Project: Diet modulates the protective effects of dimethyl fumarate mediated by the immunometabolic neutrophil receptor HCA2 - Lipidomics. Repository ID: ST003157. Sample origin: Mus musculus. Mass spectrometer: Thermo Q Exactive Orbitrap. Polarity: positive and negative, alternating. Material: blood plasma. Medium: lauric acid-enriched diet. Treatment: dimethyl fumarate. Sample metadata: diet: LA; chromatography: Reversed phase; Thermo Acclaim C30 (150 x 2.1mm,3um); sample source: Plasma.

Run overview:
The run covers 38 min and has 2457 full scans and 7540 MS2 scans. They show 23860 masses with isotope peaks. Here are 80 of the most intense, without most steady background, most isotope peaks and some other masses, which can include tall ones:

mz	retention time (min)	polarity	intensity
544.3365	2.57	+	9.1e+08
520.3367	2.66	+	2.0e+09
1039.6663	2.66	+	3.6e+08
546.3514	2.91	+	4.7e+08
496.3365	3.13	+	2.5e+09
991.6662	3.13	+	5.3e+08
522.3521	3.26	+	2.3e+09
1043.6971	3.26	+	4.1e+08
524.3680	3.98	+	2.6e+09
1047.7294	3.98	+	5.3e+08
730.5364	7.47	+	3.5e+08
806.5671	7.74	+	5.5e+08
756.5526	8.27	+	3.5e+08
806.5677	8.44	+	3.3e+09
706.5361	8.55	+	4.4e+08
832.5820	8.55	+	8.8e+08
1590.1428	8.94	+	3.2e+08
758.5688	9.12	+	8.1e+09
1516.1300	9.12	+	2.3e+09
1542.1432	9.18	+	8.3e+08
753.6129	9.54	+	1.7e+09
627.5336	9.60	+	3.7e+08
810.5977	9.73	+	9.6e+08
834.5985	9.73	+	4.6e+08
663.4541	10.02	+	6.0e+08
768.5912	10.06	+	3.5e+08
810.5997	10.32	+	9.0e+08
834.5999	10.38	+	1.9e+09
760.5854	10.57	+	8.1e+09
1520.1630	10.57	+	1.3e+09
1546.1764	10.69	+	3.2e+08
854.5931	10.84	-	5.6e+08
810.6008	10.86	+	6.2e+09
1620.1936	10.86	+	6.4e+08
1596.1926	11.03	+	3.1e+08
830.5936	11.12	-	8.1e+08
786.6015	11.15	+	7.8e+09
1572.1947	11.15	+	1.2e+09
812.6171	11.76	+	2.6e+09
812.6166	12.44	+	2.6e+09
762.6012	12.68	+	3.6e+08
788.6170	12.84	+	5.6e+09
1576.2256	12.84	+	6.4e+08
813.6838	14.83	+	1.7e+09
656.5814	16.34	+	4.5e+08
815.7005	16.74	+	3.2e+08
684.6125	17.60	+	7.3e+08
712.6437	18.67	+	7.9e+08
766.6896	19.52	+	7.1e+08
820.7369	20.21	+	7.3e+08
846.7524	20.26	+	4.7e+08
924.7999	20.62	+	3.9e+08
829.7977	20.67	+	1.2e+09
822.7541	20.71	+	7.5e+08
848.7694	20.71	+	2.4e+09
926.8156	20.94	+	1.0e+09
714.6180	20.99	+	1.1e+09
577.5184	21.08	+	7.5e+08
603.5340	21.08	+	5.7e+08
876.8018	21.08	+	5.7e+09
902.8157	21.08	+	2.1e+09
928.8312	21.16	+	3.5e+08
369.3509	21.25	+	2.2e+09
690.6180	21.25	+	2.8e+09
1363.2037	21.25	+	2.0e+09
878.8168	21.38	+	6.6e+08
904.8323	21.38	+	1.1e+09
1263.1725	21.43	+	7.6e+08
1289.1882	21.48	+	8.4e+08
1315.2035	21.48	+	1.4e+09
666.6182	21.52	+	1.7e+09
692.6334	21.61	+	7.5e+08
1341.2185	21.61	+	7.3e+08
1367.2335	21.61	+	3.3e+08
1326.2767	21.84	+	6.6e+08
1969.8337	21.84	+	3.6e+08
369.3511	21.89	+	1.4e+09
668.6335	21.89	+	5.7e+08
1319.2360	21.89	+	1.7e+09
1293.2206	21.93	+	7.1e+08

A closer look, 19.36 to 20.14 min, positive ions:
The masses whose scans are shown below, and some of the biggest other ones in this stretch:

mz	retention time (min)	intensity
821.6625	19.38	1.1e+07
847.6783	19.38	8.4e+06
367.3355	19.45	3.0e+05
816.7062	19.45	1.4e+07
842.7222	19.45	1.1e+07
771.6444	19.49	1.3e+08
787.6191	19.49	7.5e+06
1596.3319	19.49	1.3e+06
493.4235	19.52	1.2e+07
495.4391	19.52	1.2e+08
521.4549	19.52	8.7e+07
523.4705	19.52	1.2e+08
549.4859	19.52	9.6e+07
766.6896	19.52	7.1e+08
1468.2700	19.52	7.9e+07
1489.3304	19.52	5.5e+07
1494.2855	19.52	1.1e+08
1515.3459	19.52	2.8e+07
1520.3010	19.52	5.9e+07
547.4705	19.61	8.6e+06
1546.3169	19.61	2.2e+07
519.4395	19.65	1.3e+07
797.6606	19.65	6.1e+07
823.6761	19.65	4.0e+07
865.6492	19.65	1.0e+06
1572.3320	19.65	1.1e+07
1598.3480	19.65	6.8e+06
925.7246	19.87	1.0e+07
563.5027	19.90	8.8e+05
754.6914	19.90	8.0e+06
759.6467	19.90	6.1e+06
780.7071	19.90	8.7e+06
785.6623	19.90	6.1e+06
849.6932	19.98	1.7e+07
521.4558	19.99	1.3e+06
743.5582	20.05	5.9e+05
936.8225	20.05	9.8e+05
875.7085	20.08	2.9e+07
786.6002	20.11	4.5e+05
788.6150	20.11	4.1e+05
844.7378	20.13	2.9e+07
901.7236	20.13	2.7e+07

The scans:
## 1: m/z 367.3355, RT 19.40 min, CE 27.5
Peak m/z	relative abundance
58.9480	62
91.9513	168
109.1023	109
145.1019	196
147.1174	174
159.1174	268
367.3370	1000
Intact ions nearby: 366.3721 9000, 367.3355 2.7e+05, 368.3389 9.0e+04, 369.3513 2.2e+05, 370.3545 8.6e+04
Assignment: Ion formula probably C27H43+.
Peaks:
109.1023 = C8H13+
145.1019 = C11H13+
147.1174 = C11H15+
159.1174 = C12H15+
367.3370 = precursor
Ranked candidates:
7alpha-Hydroxycholesterol, CC(C)CCCC(C)C1CCC2C3C(O)C=C4CC(O)CCC4(C)C3CCC12C as [M+H-2H2O]+ 0.17
Previtamin D3, CC1=C(C=CC2=CCCC3(C)C2CCC3C(C)CCCC(C)C)CC(O)CC1 as [M+H-H2O]+ 0.05
4beta-hydroxy-cholesterol (LMST01010014), CC(C)CCCC(C)C1CCC2C3CC=C4C(O)C(O)CCC4(C)C3CCC12C as [M+H-2H2O]+ 0.04
26-hydroxycholesterol, CC(CO)CCCC(C)C1CCC2C3CC=C4CC(O)CCC4(C)C3CCC12C as [M+H-2H2O]+ 0.03
something else 0.71

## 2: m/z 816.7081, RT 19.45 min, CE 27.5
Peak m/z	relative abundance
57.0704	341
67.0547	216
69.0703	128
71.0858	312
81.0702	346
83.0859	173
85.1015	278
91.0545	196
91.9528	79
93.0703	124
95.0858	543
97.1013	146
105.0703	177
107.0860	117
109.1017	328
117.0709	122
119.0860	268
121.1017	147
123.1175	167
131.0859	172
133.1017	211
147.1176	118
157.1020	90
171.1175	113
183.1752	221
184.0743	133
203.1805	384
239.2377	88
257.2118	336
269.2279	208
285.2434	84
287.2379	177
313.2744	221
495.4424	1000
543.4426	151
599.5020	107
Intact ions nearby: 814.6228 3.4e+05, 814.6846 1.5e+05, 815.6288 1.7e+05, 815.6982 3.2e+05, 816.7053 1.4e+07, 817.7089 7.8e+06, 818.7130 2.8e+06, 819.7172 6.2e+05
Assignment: triacylglycerol; TG 48:4; C51H90O6; [M+NH4]+.
Peaks:
57.0704 = C4H9+
67.0547 = C5H7+
69.0703 = C5H9+
71.0858 = C5H11+
81.0702 = C6H9+
83.0859 = C6H11+
85.1015 = C6H13+
91.0545 = C7H7+
93.0703 = C7H9+
95.0858 = C7H11+
97.1013 = C7H13+
105.0703 = C8H9+
107.0860 = C8H11+
109.1017 = C8H13+
117.0709 = C9H9+
119.0860 = C9H11+
121.1017 = C9H13+
123.1175 = C9H15+
131.0859 = C10H11+
133.1017 = C10H13+
147.1176 = C11H15+
157.1020 = C12H13+
171.1175 = C13H15+
183.1752 = C12H23O+
203.1805 = C15H23+
239.2377 = C16H31O+
257.2118 = C15H29O3+
269.2279 = C20H29+
285.2434 = C17H33O3+
287.2379 = C20H31O+
313.2744 = C19H37O3+
495.4424 = C31H59O4+
543.4426 = C35H59O4+
599.5020 = C39H67O4+

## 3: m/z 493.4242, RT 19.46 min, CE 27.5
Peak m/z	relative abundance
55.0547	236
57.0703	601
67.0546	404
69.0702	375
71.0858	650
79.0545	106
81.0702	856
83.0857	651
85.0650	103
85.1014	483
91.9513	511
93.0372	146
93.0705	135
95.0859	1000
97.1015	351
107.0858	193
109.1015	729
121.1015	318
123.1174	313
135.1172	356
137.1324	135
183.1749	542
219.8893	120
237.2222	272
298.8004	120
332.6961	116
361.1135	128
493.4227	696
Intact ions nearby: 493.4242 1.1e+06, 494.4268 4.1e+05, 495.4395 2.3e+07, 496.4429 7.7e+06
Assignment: Ion formula probably C31H57O4+.
Peaks:
55.0547 = C4H7+
57.0703 = C4H9+
67.0546 = C5H7+
69.0702 = C5H9+
71.0858 = C5H11+
79.0545 = C6H7+
81.0702 = C6H9+
83.0857 = C6H11+
85.0650 = C5H9O+
85.1014 = C6H13+
93.0705 = C7H9+
95.0859 = C7H11+
97.1015 = C7H13+
107.0858 = C8H11+
109.1015 = C8H13+
121.1015 = C9H13+
123.1174 = C9H15+
135.1172 = C10H15+
137.1324 = C10H17+
183.1749 = C12H23O+
237.2222 = C16H29O+
493.4227 = precursor

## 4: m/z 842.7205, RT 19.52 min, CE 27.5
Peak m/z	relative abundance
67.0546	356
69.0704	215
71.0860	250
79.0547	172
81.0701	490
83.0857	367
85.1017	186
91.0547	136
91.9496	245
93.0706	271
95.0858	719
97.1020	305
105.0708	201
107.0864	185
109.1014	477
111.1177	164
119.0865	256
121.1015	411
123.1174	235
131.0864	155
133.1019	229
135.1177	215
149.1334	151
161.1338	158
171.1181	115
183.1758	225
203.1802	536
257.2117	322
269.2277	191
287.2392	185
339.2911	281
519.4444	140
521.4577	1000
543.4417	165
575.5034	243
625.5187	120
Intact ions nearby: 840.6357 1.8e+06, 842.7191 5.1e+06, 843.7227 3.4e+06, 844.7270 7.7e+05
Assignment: Lipid: TG 50:5 (C53H92O6, [M+NH4]+).
Peaks:
67.0546 = C5H7+
69.0704 = C5H9+
71.0860 = C5H11+
79.0547 = C6H7+
81.0701 = C6H9+
83.0857 = C6H11+
85.1017 = C6H13+
91.0547 = C7H7+
93.0706 = C7H9+
95.0858 = C7H11+
97.1020 = C7H13+
105.0708 = C8H9+
107.0864 = C8H11+
109.1014 = C8H13+
111.1177 = C8H15+
119.0865 = C9H11+
121.1015 = C9H13+
123.1174 = C9H15+
131.0864 = C10H11+
133.1019 = C10H13+
135.1177 = C10H15+
149.1334 = C11H17+
161.1338 = C12H17+
171.1181 = C13H15+
183.1758 = C12H23O+
203.1802 = C15H23+
257.2117 = C15H29O3+
269.2277 = C20H29+
287.2392 = C20H31O+
339.2911 = C21H39O3+
519.4444 = C33H59O4+
521.4577 = C33H61O4+
543.4417 = C35H59O4+
575.5034 = C37H67O4+
625.5187 = C41H69O4+

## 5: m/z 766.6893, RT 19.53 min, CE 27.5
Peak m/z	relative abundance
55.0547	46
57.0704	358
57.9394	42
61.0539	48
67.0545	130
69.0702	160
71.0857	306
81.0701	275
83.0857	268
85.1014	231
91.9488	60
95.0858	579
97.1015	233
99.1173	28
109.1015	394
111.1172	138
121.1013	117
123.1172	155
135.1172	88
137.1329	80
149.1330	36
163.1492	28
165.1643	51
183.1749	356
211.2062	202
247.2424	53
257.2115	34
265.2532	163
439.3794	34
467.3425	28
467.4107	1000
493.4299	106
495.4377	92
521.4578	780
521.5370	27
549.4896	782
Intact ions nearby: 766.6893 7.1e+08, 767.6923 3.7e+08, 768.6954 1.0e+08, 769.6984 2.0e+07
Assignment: Level 3: TG 44:1 | C47H88O6 | [M+NH4]+. Only the total of carbons and double bonds is known.
Peaks:
55.0547 = C4H7+
57.0704 = C4H9+
67.0545 = C5H7+
69.0702 = C5H9+
71.0857 = C5H11+
81.0701 = C6H9+
83.0857 = C6H11+
85.1014 = C6H13+
95.0858 = C7H11+
97.1015 = C7H13+
109.1015 = C8H13+
111.1172 = C8H15+
121.1013 = C9H13+
123.1172 = C9H15+
135.1172 = C10H15+
137.1329 = C10H17+
165.1643 = C12H21+
183.1749 = C12H23O+
211.2062 = C14H27O+
247.2424 = C18H31+
265.2532 = C18H33O+
467.4107 = C29H55O4+
493.4299 = C31H57O4+
521.4578 = C33H61O4+
549.4896 = C35H65O4+

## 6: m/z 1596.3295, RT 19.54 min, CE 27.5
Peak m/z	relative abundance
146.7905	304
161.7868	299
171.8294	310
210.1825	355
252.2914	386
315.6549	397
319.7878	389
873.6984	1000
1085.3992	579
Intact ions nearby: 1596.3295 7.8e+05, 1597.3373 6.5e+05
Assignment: Ion formula probably C100H180NaO12+. This ion alone may not settle the call. Some main peaks are unassigned, so the spectrum may be mixed.

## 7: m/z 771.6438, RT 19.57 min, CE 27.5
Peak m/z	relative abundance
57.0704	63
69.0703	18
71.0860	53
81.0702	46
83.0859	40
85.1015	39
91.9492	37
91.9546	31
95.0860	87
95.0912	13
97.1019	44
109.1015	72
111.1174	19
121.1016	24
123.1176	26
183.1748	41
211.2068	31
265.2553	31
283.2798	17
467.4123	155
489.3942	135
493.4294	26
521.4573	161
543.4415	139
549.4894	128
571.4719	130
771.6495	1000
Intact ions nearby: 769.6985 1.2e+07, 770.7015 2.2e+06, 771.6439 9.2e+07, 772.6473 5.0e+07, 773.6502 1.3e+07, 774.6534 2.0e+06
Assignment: Elutes with scan 5, and together they fit one molecule, C47H88O6, as [M+NH4]+ there and [M+Na]+ here. The ion is then C47H88NaO6+.
Peaks:
57.0704 = C4H9+
69.0703 = C5H9+
71.0860 = C5H11+
81.0702 = C6H9+
83.0859 = C6H11+
85.1015 = C6H13+
95.0860 = C7H11+
97.1019 = C7H13+
109.1015 = C8H13+
111.1174 = C8H15+
121.1016 = C9H13+
123.1176 = C9H15+
183.1748 = C12H23O+
211.2068 = C14H27O+
265.2553 = C18H33O+
493.4294 = C31H57O4+
543.4415 = C33H60NaO4+
571.4719 = C35H64NaO4+
771.6495 = precursor

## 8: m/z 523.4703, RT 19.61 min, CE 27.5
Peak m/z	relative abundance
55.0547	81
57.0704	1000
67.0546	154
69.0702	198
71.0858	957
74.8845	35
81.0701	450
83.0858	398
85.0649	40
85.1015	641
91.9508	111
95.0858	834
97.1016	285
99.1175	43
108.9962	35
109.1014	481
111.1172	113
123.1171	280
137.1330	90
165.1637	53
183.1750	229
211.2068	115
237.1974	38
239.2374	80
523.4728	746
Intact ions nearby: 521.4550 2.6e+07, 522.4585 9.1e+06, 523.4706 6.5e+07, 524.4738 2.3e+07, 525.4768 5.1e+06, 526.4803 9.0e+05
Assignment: Ion C33H63O4+, likely [M+H-H2O]+ of C33H64O5; structure open.
Peaks:
55.0547 = C4H7+
57.0704 = C4H9+
67.0546 = C5H7+
69.0702 = C5H9+
71.0858 = C5H11+
81.0701 = C6H9+
83.0858 = C6H11+
85.1015 = C6H13+
95.0858 = C7H11+
97.1016 = C7H13+
99.1175 = C7H15+
109.1014 = C8H13+
111.1172 = C8H15+
123.1171 = C9H15+
137.1330 = C10H17+
165.1637 = C12H21+
183.1750 = C12H23O+
211.2068 = C14H27O+
239.2374 = C16H31O+
523.4728 = precursor

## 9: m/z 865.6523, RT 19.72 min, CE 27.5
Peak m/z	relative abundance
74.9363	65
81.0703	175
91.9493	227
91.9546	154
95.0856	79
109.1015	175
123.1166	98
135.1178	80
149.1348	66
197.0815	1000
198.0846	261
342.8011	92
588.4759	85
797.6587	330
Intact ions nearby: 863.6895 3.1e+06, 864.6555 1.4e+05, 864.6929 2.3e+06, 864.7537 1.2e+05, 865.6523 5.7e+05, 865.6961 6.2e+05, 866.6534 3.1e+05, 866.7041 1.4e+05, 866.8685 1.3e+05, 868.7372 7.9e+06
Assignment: By mass alone: 135.1178 C10H15+, 109.1015 C8H13+, 81.0703 C6H9+. The spectrum may be mixed.

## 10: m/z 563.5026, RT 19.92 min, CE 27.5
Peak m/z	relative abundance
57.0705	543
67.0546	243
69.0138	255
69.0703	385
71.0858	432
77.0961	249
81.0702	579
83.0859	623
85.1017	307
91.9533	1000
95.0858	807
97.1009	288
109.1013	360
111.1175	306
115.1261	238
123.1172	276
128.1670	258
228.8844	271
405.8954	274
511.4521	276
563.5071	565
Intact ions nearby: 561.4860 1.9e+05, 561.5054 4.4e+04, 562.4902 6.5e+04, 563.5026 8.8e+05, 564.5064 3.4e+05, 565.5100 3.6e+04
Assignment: Ion formula probably C36H67O4+.
Peaks:
57.0705 = C4H9+
67.0546 = C5H7+
69.0703 = C5H9+
71.0858 = C5H11+
81.0702 = C6H9+
83.0859 = C6H11+
85.1017 = C6H13+
95.0858 = C7H11+
97.1009 = C7H13+
109.1013 = C8H13+
111.1175 = C8H15+
123.1172 = C9H15+
511.4521 = C35H59O2+
563.5071 = precursor

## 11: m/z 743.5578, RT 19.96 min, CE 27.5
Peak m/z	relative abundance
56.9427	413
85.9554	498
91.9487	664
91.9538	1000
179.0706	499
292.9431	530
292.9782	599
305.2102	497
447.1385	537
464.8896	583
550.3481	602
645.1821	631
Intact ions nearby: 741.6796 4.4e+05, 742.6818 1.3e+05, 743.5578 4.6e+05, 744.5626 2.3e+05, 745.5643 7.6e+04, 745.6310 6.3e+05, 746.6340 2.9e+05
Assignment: Ion formula probably C42H80O8P+. This ion alone may not settle the call. Some main peaks are unassigned, so the spectrum may be mixed.

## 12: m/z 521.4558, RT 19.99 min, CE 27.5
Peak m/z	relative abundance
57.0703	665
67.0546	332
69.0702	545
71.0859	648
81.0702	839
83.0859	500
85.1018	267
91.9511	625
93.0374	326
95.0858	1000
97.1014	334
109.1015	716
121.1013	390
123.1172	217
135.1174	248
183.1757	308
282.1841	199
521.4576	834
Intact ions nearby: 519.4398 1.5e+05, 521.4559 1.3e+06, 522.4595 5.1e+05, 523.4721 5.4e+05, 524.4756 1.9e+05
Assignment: Ion C33H61O4+, likely [M+H-H2O]+ of C33H62O5; structure open.
Peaks:
57.0703 = C4H9+
67.0546 = C5H7+
69.0702 = C5H9+
71.0859 = C5H11+
81.0702 = C6H9+
83.0859 = C6H11+
85.1018 = C6H13+
95.0858 = C7H11+
97.1014 = C7H13+
109.1015 = C8H13+
121.1013 = C9H13+
123.1172 = C9H15+
135.1174 = C10H15+
183.1757 = C12H23O+
521.4576 = precursor

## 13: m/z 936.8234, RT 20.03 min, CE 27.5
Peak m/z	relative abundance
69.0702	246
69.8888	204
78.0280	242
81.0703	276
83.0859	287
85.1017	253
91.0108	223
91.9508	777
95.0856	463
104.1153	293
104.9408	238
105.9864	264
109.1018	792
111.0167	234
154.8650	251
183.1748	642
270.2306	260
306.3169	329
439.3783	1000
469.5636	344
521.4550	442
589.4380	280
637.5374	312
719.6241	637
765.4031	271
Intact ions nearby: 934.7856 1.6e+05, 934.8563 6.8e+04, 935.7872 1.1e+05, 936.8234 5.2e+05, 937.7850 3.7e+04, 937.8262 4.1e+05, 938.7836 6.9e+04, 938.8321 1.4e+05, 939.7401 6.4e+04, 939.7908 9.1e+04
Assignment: The ion is C57H110NO8+. Class: Glycerolipids. A better scan would help confirm this.
Peaks:
69.0702 = C5H9+
81.0703 = C6H9+
83.0859 = C6H11+
85.1017 = C6H13+
95.0856 = C7H11+
109.1018 = C8H13+
183.1748 = C12H23O+
306.3169 = C21H40N+
439.3783 = C27H51O4+
521.4550 = C33H61O4+
637.5374 = C39H73O6+
719.6241 = C45H83O6+

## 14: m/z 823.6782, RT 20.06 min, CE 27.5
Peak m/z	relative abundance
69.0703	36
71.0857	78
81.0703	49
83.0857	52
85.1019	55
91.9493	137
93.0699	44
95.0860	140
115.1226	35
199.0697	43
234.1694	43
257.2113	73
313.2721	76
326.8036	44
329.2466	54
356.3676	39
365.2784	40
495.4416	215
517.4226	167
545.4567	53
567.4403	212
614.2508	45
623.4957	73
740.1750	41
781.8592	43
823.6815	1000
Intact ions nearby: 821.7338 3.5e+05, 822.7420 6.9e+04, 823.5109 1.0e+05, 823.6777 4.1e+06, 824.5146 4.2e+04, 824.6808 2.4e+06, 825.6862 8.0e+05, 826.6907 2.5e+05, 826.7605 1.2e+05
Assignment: Ion formula probably C53H91O6+.
Peaks:
69.0703 = C5H9+
71.0857 = C5H11+
81.0703 = C6H9+
83.0857 = C6H11+
85.1019 = C6H13+
93.0699 = C7H9+
95.0860 = C7H11+
257.2113 = C15H29O3+
313.2721 = C19H37O3+
329.2466 = C22H33O2+
495.4416 = C31H59O4+
517.4226 = C33H57O4+
545.4567 = C35H61O4+
567.4403 = C37H59O4+
823.6815 = precursor

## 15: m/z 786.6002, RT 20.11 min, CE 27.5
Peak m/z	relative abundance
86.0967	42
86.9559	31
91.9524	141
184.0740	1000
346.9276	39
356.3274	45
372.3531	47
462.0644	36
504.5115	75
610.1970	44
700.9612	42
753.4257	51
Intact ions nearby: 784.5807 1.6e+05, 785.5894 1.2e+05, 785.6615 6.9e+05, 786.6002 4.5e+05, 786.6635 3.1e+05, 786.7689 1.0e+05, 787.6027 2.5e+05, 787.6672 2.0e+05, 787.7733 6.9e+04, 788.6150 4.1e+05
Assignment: [M+H]+ of PC 36:2, C44H84NO8P (rule-based lipid annotation).
Peaks:
86.0967 = C5H12N+
184.0740 = C5H15NO4P+
504.5115 = C34H66NO+

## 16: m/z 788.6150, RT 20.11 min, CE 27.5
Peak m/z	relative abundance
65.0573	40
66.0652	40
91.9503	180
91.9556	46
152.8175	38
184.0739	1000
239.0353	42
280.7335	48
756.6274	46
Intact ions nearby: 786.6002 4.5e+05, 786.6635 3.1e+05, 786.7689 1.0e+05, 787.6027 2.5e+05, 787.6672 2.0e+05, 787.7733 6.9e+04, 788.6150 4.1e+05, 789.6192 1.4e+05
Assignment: Fragments are those of a phosphatidylcholine. Mass fits PC 36:1, C44H86NO8P, as [M+H]+.
Peaks:
184.0739 = C5H15NO4P+

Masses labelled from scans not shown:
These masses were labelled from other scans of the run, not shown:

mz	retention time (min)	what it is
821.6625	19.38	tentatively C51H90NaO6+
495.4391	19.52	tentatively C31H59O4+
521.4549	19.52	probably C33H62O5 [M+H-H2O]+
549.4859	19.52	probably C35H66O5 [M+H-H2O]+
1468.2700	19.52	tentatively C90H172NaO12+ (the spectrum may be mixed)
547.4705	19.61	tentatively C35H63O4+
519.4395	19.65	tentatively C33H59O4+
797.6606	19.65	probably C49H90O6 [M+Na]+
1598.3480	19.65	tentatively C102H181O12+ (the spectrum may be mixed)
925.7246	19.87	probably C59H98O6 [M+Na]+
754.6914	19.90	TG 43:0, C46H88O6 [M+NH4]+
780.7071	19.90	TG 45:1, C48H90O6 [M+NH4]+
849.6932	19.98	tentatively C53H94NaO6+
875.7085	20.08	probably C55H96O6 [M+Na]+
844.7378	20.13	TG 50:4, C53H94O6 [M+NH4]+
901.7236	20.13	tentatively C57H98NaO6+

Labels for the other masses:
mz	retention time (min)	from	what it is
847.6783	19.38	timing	probably [M+Na]+ of the molecule that gives 842.7222 (TG 50:5)
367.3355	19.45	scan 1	tentatively C27H43+
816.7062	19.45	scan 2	TG 48:4, C51H90O6 [M+NH4]+
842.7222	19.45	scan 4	TG 50:5, C53H92O6 [M+NH4]+
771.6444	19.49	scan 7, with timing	probably [M+Na]+ of the molecule that gives 766.6896 (TG 44:1)
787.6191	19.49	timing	probably [M+K]+ of the molecule that gives 766.6896 (TG 44:1)
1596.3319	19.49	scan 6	tentatively C100H180NaO12+ (the spectrum may be mixed)
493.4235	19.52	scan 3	tentatively C31H57O4+
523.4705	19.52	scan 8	probably C33H64O5 [M+H-H2O]+
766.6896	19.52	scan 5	TG 44:1, C47H88O6 [M+NH4]+
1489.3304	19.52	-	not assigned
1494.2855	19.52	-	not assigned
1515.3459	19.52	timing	probably [2M+NH4]+ of the molecule that gives 766.6896 (TG 44:1)
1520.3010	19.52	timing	probably [2M+Na]+ of the molecule that gives 766.6896 (TG 44:1)
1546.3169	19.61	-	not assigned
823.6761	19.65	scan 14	tentatively C53H91O6+
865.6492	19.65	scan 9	not assigned
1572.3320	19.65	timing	probably [2M+Na]+ of the molecule that gives 797.6606 (C49H90O6)
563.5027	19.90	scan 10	tentatively C36H67O4+
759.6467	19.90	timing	probably [M+Na]+ of the molecule that gives 754.6914 (TG 43:0)
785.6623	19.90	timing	probably [M+Na]+ of the molecule that gives 780.7071 (TG 45:1)
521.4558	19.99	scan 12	probably C33H62O5 [M+H-H2O]+
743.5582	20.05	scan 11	tentatively C42H80O8P+ (the spectrum may be mixed)
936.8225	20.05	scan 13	probably C57H110NO8+
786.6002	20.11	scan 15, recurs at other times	PC 36:2, C44H84NO8P [M+H]+ (perhaps background, or a peak's tail)
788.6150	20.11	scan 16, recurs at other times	PC 36:1, C44H86NO8P [M+H]+ (perhaps background, or a peak's tail)

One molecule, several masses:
- At 19.45 min, 2 masses probably come from one molecule, TG 50:5 (C53H92O6): 842.7222 [M+NH4]+ and 847.6783 [M+Na]+.
- At 19.52 min, 5 masses probably come from one molecule, TG 44:1 (C47H88O6): 766.6896 [M+NH4]+, 771.6444 [M+Na]+, 787.6191 [M+K]+, 1520.3010 [2M+Na]+ and 1515.3459 [2M+NH4]+.
- At 19.65 min, 2 masses probably come from one molecule, C49H90O6: 797.6606 [M+Na]+ and 1572.3320 [2M+Na]+.
- At 19.90 min, 2 masses probably come from one molecule, TG 45:1 (C48H90O6): 780.7071 [M+NH4]+ and 785.6623 [M+Na]+.
- At 19.90 min, 2 masses probably come from one molecule, TG 43:0 (C46H88O6): 754.6914 [M+NH4]+ and 759.6467 [M+Na]+.